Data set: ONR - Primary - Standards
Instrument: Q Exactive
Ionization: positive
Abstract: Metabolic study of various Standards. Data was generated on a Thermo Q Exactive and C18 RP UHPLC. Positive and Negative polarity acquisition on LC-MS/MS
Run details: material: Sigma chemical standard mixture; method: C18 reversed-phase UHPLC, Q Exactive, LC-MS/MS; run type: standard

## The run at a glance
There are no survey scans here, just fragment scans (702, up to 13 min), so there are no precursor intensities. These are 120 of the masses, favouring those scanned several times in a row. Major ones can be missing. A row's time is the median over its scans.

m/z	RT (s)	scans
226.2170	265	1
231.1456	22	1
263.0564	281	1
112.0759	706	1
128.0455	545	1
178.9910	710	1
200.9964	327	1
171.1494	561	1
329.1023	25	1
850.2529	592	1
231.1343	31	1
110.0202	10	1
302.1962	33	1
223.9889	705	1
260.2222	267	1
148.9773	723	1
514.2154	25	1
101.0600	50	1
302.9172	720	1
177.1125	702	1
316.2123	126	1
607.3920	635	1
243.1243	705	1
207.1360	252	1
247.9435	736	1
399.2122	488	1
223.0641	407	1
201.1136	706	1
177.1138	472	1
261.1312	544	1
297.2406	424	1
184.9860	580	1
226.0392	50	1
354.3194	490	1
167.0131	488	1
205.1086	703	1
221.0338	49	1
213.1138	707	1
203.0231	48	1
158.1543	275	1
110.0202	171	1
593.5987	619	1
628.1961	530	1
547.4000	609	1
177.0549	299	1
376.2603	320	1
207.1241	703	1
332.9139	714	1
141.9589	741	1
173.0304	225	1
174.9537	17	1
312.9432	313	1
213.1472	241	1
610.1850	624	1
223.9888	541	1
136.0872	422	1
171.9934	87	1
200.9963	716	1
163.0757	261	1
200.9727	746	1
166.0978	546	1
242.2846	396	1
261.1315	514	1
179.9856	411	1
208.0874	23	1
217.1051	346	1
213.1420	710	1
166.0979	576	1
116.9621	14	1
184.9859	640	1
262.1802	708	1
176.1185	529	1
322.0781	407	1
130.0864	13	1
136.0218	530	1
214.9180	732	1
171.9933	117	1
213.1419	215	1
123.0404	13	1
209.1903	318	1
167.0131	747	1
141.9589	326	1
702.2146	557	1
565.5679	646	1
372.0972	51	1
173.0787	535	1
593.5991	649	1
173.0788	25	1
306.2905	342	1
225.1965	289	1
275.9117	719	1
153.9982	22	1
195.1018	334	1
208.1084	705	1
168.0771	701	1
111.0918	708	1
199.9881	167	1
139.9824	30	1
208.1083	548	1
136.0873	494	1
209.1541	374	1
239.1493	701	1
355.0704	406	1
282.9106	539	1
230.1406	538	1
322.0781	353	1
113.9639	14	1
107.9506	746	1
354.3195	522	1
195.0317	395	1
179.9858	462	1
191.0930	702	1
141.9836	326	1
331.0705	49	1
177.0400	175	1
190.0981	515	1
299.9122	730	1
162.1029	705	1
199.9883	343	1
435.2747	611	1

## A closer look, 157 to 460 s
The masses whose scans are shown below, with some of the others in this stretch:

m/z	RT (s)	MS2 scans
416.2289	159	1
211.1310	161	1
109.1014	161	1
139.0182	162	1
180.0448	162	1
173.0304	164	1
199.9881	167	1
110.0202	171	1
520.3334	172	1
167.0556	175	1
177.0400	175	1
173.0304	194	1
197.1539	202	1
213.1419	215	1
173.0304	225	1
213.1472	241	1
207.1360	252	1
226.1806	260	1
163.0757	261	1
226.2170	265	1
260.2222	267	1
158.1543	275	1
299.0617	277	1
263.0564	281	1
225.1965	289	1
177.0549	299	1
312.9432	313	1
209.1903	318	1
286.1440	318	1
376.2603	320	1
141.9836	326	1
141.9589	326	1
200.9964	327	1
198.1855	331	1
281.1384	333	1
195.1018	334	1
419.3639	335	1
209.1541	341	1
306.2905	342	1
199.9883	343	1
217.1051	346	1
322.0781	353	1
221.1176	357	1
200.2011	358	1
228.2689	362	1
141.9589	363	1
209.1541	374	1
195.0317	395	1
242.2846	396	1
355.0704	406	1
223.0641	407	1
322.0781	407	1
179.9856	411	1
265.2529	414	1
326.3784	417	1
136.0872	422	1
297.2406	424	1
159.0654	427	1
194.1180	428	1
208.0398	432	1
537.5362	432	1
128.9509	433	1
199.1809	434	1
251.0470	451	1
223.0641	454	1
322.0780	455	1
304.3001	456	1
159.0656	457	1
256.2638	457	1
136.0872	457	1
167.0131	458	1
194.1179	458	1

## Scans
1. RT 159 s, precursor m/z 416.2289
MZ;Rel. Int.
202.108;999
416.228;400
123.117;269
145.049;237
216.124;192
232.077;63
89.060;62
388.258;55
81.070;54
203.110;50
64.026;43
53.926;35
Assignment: Likely formula C20H33NO8 ([M+H]+, ion C20H34NO8+). Estimated probability 0.92.
Structure candidates for C20H33NO8 [M+H]+, most likely first:
- COC(=O)CCC(=O)OC1CC(C)(C)N(CCOC(=O)CCC(=O)O)C(C)(C)C1 (in silico) (21%)
- none of these (79%)
Annotated peaks:
- 81.070 = C6H9+
- 89.060 = C4H9O2+
- 123.117 = C9H15+
- 145.049 = C6H9O4+
- 202.108 = C9H16NO4+
- 216.124 = C10H18NO4+
- 416.228 = C20H34NO8+ precursor

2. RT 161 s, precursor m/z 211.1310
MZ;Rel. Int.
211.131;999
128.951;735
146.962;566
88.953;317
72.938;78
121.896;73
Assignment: Reads as inorganic or metal-containing ion. Estimated probability 0.80.

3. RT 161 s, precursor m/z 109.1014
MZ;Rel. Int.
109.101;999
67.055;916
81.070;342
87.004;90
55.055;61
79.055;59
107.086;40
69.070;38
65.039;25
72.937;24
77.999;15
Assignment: Composition C8H13+; not identified further. Estimated probability 1.00.
Annotated peaks:
- 55.055 = C4H7+
- 67.055 = C5H7+
- 69.070 = C5H9+
- 79.055 = C6H7+
- 81.070 = C6H9+
- 109.101 = C8H13+ precursor

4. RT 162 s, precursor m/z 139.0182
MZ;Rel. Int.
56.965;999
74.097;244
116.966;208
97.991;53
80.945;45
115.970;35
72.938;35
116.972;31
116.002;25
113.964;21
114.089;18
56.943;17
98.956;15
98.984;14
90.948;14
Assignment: Reads as inorganic or metal-containing ion. Estimated probability 0.80.

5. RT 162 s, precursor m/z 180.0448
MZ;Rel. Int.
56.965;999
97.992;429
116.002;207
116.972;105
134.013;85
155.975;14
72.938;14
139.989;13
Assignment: Probably not a sample metabolite as such: calcium adduct ion, CaC6H10N3O+. Estimated probability 0.94.

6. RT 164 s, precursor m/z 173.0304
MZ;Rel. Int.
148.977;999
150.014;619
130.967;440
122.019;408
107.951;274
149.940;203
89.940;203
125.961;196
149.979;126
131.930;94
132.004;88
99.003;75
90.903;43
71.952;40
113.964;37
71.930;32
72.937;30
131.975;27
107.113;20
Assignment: Reads as inorganic or metal-containing ion. Estimated probability 0.80.

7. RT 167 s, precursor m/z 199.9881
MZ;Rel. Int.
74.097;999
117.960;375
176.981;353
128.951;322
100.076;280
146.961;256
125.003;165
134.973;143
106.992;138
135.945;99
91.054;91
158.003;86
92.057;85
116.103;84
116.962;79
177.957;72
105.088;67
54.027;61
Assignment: Reads as inorganic or metal-containing ion. Estimated probability 0.80.

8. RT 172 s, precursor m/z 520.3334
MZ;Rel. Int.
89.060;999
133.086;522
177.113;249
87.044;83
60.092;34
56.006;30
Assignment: [M+NH4]+ of C22H46O12: undecaethylene glycol, OCCOCCOCCOCCOCCOCCOCCOCCOCCOCCOCCO. Estimated probability 0.96. Class: Organooxygen compounds.
Structure candidates for C22H46O12 [M+NH4]+, most likely first:
- undecaethylene glycol, OCCOCCOCCOCCOCCOCCOCCOCCOCCOCCOCCO (96%)
- none of these (4%)
Annotated peaks:
- 87.044 = C4H7O2+
- 89.060 = C4H9O2+ (*CCOCCO)
- 133.086 = C6H13O3+ (*CCOCCOCCO)
- 177.113 = C8H17O4+ (*CCOCCOCCOCCO)

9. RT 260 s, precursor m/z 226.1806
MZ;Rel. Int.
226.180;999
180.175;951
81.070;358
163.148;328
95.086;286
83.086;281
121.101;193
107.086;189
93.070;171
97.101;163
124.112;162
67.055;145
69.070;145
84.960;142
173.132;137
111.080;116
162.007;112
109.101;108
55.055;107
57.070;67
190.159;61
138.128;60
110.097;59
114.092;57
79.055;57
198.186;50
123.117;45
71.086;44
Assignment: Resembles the [M+H-H2O]+ spectrum of FA 13:1;O2 (m/z 227.1642); the precursor differs by +HN -O. Ion formula C13H24NO2+. Suggests O replaced by NH (such as acid to amide). Treat the relationship as a lead only.
Annotated peaks:
- 55.055 = C4H7+
- 57.070 = C4H9+
- 67.055 = C5H7+
- 69.070 = C5H9+
- 71.086 = C5H11+
- 79.055 = C6H7+
- 81.070 = C6H9+
- 83.086 = C6H11+
- 93.070 = C7H9+
- 95.086 = C7H11+
- 97.101 = C7H13+
- 107.086 = C8H11+
- 109.101 = C8H13+
- 110.097 = C7H12N+
- 111.080 = C7H11O+
- 114.092 = C6H12NO+
- 121.101 = C9H13+
- 123.117 = C9H15+
- 124.112 = C8H14N+
- 138.128 = C9H16N+
- 163.148 = C12H19+
- 180.175 = C12H22N+
- 226.180 = C13H24NO2+ precursor

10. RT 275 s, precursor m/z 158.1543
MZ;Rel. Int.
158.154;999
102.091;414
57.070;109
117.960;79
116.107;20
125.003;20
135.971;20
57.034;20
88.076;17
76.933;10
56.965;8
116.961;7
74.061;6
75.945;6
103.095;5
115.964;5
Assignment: Likely formula C9H19NO ([M+H]+, ion C9H20NO+). Estimated probability 0.99.
Annotated peaks:
- 57.034 = C3H5O+
- 57.070 = C4H9+
- 88.076 = C4H10NO+
- 102.091 = C5H12NO+
- 116.107 = C6H14NO+
- 158.154 = C9H20NO+ precursor

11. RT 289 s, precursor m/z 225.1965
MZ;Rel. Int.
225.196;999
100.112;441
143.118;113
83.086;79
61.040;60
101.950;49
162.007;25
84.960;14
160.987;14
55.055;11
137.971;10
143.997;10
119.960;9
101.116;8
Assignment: [M+H]+ of C13H24N2O: Dicyclohexylurea, O=C(NC1CCCCC1)NC1CCCCC1. Estimated probability 0.97. Class: Organic carbonic acids and derivatives.
Structure candidates for C13H24N2O [M+H]+, most likely first:
- Dicyclohexylurea, O=C(NC1CCCCC1)NC1CCCCC1 (97%)
- none of these (3%)
Annotated peaks:
- 83.086 = C6H11+ (*C1CCCCC1)
- 100.112 = C6H14N+ (*NC1CCCCC1)
- 143.118 = C7H15N2O+ (*NC(=O)NC1CCCCC1)
- 225.196 = C13H25N2O+ precursor

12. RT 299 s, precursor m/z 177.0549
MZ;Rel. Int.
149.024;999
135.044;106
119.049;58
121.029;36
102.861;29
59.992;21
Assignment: Composition C10H9O3+; not identified further. Estimated probability 0.96.
Annotated peaks:
- 119.049 = C8H7O+
- 135.044 = C8H7O2+
- 149.024 = C8H5O3+

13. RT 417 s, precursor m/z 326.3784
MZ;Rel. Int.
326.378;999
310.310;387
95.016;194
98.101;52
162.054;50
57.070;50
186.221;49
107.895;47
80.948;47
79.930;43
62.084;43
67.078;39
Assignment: Best ion formula, uncertain: C22H48N+.

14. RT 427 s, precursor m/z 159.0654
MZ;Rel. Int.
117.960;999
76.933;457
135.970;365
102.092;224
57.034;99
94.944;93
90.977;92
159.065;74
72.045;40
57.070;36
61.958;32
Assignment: Reads as inorganic or metal-containing ion. This scan alone may not settle the call. Estimated probability 0.78.

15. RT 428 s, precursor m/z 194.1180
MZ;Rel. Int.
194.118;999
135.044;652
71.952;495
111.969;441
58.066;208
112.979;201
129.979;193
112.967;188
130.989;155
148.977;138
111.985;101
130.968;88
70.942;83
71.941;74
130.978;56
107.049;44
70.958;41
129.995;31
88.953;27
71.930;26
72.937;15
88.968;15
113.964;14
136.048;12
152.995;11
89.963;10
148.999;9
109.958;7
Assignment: Likely formula C11H16NO2 ([M]+, ion C11H16NO2+). Much of the strong signal is not assigned to this ion.

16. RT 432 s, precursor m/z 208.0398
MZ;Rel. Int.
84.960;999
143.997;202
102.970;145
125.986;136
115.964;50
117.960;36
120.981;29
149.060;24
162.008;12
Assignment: Probably not a sample metabolite as such: calcium adduct ion, CaC7H10N3O2+. Estimated probability 0.80.

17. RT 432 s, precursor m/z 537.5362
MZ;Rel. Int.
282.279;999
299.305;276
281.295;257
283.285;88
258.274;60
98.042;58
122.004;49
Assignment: [M+H]+ of C34H68N2O2; a weak lead is N-[2-(hexadecanoylamino)ethyl]hexadecanamide, CCCCCCCCCCCCCCCC(=O)NCCNC(=O)CCCCCCCCCCCCCCC or something close to it. Estimated probability 0.68.
Annotated peaks:
- 281.295 = C18H37N2+
- 282.279 = C18H36NO+
- 299.305 = C18H39N2O+

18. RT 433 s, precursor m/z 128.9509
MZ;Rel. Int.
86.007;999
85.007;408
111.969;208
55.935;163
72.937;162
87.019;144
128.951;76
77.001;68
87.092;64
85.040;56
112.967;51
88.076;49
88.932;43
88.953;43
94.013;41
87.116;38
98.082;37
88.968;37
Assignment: Reads as inorganic or metal-containing ion. This scan alone may not settle the call. Estimated probability 0.78.

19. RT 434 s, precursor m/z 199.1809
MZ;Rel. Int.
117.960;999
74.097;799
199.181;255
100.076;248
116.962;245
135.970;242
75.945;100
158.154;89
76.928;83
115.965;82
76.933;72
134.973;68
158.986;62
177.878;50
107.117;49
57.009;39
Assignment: Likely formula C11H22N2O ([M+H]+, ion C11H23N2O+). Much of the strong signal is not assigned to this ion.

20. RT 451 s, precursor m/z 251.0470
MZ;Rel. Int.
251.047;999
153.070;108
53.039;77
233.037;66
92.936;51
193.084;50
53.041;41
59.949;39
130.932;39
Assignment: Best ion formula, uncertain: C12H12O4P+. Estimated probability 0.51.
Structure candidates for C12H11O4P [M+H]+, most likely first:
- (4-phenylphenyl) dihydrogen phosphate, O=P(O)(O)Oc1ccc(-c2ccccc2)cc1 (34%)
- none of these (66%)
Annotated peaks:
- 53.039 = C4H5+
- 153.070 = C12H9+
- 233.037 = C12H10O3P+
- 251.047 = C12H12O4P+ precursor

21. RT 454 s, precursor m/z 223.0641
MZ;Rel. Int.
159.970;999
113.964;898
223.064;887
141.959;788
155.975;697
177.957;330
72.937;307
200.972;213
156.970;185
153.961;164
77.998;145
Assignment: Reads as inorganic or metal-containing ion. Estimated probability 0.80.

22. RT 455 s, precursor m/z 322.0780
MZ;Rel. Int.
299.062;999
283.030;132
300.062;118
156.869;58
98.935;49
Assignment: Reads as siloxane background ion. Estimated probability 0.95.

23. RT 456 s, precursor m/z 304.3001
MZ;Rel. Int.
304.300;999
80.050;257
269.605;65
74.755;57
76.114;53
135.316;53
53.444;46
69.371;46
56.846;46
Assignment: Composition C21H38N+; not identified further. This scan alone may not settle the call.

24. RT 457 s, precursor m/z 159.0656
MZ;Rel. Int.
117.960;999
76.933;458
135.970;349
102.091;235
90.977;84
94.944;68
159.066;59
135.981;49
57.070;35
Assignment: Reads as inorganic or metal-containing ion. Estimated probability 0.80.

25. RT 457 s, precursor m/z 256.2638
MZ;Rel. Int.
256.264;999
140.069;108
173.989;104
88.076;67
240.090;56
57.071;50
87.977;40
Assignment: Likely formula C16H33NO ([M+H]+, ion C16H34NO+).

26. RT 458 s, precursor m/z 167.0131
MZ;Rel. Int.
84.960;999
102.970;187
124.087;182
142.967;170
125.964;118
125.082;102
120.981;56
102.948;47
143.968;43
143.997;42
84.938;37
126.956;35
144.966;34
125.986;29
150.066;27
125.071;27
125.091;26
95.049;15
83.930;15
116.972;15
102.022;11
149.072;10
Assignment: Reads as inorganic or metal-containing ion. Estimated probability 0.80.

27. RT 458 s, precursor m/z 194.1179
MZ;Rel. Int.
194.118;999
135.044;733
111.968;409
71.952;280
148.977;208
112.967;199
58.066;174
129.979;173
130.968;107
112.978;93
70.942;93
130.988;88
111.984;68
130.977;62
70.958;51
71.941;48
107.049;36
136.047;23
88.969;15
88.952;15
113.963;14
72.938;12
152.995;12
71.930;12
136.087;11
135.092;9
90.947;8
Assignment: Likely formula C11H16NO2 ([M]+, ion C11H16NO2+).

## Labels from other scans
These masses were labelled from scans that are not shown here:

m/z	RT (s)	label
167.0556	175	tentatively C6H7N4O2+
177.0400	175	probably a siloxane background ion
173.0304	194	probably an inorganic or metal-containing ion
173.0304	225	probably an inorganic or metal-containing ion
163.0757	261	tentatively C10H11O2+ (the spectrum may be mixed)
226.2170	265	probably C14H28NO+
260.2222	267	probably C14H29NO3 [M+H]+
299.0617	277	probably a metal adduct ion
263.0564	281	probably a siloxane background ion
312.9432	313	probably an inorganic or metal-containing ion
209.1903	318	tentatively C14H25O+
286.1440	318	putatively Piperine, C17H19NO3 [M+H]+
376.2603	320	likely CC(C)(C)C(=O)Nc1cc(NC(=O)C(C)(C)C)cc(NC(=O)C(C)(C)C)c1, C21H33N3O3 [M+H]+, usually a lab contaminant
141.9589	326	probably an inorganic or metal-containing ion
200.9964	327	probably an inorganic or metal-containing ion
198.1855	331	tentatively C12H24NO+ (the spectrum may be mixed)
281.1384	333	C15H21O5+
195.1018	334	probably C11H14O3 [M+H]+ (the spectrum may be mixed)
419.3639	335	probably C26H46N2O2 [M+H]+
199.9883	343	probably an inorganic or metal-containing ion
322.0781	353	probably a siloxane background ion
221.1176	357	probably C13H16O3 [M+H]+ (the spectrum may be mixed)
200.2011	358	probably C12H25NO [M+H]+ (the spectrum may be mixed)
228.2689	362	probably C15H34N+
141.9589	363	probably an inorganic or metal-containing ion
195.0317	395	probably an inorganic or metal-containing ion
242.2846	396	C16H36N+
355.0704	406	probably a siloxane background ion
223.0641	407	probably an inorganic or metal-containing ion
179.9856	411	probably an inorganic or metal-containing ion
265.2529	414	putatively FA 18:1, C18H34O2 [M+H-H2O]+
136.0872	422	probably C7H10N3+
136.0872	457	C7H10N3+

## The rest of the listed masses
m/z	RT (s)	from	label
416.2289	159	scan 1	probably C20H33NO8 [M+H]+
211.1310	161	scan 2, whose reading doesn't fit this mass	no label
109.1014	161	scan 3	C8H13+
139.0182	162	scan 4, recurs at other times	probably an inorganic or metal-containing ion (perhaps background, or a peak's tail)
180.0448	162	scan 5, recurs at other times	probably a calcium adduct ion (perhaps background, or a peak's tail)
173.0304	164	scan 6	probably an inorganic or metal-containing ion
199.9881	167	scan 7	probably an inorganic or metal-containing ion
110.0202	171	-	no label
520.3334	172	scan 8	undecaethylene glycol, C22H46O12 [M+NH4]+, usually a lab contaminant
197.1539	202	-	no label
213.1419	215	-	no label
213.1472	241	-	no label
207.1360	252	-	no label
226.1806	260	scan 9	C13H24NO2+
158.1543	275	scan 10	probably C9H19NO [M+H]+
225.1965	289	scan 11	Dicyclohexylurea, C13H24N2O [M+H]+, usually a lab contaminant
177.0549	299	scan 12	C10H9O3+
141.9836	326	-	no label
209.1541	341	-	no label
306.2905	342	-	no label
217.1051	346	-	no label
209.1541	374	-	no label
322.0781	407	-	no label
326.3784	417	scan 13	tentatively C22H48N+
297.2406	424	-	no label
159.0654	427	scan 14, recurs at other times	probably an inorganic or metal-containing ion (perhaps background, or a peak's tail)
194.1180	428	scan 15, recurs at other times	probably C11H16NO2 [M]+ (the spectrum may be mixed) (perhaps background, or a peak's tail)
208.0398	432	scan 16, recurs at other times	probably a calcium adduct ion (perhaps background, or a peak's tail)
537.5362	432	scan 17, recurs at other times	tentatively N-[2-(hexadecanoylamino)ethyl]hexadecanamide or an isomer, C34H68N2O2 [M+H]+, usually a lab contaminant (perhaps background, or a peak's tail)
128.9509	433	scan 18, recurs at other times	probably an inorganic or metal-containing ion (perhaps background, or a peak's tail)
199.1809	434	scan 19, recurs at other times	probably C11H22N2O [M+H]+ (the spectrum may be mixed) (perhaps background, or a peak's tail)
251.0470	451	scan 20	tentatively C12H12O4P+
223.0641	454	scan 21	probably an inorganic or metal-containing ion
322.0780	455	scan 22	probably a siloxane background ion
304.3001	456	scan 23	probably C21H38N+
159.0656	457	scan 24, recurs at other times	probably an inorganic or metal-containing ion (perhaps background, or a peak's tail)
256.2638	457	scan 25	probably C16H33NO [M+H]+
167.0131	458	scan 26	probably an inorganic or metal-containing ion
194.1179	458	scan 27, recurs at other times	probably C11H16NO2 [M]+ (perhaps background, or a peak's tail)